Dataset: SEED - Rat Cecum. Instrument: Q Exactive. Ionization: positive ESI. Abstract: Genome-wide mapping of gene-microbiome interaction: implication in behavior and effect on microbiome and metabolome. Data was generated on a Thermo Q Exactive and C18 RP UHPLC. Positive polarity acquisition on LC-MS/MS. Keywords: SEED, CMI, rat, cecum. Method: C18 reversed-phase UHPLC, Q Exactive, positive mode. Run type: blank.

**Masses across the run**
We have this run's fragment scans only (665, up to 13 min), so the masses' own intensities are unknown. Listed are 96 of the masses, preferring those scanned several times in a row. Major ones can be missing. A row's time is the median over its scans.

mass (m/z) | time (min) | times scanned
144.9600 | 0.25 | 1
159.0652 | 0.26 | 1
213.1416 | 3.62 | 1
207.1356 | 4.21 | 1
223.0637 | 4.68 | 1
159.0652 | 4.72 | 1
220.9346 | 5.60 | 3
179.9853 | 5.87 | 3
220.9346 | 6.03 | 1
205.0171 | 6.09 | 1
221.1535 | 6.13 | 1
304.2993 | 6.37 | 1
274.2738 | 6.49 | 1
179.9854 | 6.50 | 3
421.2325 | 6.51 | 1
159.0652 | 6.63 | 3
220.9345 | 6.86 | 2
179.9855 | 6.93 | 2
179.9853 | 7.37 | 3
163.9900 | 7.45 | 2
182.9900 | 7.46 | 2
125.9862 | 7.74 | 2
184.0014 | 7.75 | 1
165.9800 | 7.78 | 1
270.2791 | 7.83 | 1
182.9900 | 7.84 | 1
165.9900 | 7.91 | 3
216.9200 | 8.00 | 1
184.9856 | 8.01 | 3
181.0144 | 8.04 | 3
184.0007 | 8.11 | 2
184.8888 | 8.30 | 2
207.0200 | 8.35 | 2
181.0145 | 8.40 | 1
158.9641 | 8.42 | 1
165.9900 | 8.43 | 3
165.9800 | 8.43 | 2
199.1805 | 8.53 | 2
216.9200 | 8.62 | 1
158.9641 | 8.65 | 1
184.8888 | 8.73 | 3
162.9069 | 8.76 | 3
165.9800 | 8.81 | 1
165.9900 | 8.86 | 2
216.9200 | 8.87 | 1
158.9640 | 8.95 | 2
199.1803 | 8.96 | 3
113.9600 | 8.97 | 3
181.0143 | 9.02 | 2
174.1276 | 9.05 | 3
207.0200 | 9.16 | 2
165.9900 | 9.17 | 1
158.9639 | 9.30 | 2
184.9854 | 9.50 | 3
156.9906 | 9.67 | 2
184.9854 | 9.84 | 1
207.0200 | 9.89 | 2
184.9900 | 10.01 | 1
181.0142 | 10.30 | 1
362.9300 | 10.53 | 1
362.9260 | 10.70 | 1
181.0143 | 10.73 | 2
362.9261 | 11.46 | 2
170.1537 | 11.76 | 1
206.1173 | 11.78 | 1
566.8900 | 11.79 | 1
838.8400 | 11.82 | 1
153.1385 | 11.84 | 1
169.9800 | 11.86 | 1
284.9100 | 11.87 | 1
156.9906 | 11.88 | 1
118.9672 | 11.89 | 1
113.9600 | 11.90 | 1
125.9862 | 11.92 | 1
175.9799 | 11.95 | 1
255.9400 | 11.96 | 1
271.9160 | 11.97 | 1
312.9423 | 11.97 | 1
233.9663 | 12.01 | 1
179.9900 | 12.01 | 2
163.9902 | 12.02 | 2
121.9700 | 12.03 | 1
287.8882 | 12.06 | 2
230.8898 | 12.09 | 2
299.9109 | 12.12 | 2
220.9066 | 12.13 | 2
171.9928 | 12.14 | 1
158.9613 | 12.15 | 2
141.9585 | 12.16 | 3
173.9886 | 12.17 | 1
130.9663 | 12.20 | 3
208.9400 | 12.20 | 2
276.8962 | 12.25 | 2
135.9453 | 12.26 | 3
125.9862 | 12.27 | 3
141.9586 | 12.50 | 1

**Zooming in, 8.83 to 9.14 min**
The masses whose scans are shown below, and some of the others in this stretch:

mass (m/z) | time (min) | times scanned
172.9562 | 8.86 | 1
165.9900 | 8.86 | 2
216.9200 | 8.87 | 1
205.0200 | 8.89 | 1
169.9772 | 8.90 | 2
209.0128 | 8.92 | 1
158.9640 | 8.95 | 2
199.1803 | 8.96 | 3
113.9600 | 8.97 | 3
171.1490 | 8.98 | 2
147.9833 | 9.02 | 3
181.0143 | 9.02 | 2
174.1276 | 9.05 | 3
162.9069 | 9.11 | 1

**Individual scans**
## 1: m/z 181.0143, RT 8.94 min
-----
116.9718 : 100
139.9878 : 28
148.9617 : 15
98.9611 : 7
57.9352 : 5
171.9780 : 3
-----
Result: Reads as inorganic or metal-containing ion. Estimated probability 0.80.

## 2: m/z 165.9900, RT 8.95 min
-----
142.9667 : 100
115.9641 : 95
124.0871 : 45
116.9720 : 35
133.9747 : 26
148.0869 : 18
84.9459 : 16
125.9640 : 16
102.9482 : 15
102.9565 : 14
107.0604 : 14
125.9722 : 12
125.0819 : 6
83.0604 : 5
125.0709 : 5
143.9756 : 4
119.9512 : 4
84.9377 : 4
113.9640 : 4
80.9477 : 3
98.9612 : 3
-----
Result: Reads as inorganic or metal-containing ion. Estimated probability 0.80.

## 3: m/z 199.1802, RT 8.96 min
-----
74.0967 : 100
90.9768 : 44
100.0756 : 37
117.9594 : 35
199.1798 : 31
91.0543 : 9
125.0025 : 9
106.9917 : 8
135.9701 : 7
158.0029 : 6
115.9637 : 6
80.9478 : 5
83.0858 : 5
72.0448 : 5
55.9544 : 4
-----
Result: Tentative composition C11H23N2O+. Estimated probability 0.61.
Peaks:
- 199.1798 C11H23N2O+ precursor
- 100.0756 C5H10NO+ (C6H13N lost)
- 91.0543 C7H7+
- 83.0858 C6H11+
- 74.0967 C4H12N+
- 72.0448 C3H6NO+
Structure candidates for C11H22N2O [M+H]+, most likely first:
- 3-cyclohexyl-1,1-diethylurea, CCN(CC)C(=O)NC1CCCCC1, p=49%
- none of these, p=51%

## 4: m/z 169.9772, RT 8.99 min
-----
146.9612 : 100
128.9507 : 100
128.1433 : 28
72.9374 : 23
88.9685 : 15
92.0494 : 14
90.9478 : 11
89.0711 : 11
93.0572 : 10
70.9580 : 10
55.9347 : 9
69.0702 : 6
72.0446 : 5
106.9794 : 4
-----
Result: Reads as inorganic or metal-containing ion. Estimated probability 0.80.

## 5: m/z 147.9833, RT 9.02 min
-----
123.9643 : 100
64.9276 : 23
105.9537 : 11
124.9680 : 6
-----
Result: Reads as inorganic or metal-containing ion. Estimated probability 0.80.

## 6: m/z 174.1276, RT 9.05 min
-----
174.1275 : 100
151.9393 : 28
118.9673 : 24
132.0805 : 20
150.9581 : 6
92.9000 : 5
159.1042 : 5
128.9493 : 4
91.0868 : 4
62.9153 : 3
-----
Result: Likely formula C12H15N ([M+H]+, ion C12H16N+).

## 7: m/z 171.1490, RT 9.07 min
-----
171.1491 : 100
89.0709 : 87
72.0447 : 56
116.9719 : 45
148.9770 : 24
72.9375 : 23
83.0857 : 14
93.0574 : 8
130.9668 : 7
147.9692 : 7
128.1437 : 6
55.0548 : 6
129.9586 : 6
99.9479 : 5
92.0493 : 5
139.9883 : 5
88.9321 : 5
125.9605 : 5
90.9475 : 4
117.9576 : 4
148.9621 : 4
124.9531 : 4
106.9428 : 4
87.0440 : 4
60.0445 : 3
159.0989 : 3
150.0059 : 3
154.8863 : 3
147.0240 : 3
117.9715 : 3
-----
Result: [M+H]+ of C9H18N2O; best candidate, uncertain: 3-Cyclohexyl-1,1-dimethylurea, CN(C)C(=O)NC1CCCCC1. Estimated probability 0.58.
Peaks:
- 171.1491 C9H19N2O+ precursor
- 128.1437 C8H18N+ (HNCO lost)
- 92.0493 C6H6N+
- 89.0709 C3H9N2O+ (C6H10 lost)
- 83.0857 C6H11+ (C3H8N2O lost)
- 72.0447 C3H6NO+ (C6H13N lost)
- 55.0548 C4H7+
Structure candidates for C9H18N2O [M+H]+, most likely first:
- 3-Cyclohexyl-1,1-dimethylurea, CN(C)C(=O)NC1CCCCC1, p=58%
- none of these, p=42%

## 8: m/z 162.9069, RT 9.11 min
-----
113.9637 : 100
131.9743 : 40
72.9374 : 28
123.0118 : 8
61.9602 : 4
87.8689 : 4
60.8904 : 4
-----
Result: Reads as inorganic or metal-containing ion. Estimated probability 0.80.

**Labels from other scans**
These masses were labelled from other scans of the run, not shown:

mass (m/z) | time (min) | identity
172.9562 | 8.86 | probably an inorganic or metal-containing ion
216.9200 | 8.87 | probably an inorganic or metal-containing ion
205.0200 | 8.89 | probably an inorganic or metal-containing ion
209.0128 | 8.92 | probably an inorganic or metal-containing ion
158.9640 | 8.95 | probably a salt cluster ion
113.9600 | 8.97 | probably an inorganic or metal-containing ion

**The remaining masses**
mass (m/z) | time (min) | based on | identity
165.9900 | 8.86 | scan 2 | probably an inorganic or metal-containing ion
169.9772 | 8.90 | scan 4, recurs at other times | probably an inorganic or metal-containing ion (perhaps background, or a peak's tail)
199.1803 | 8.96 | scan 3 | tentatively C11H23N2O+
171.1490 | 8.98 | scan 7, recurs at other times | tentatively 3-Cyclohexyl-1,1-dimethylurea, C9H18N2O [M+H]+ (perhaps background, or a peak's tail)
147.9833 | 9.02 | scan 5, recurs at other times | probably an inorganic or metal-containing ion (perhaps background, or a peak's tail)
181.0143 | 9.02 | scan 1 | probably an inorganic or metal-containing ion
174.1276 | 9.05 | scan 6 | probably C12H15N [M+H]+
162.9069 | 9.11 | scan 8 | probably an inorganic or metal-containing ion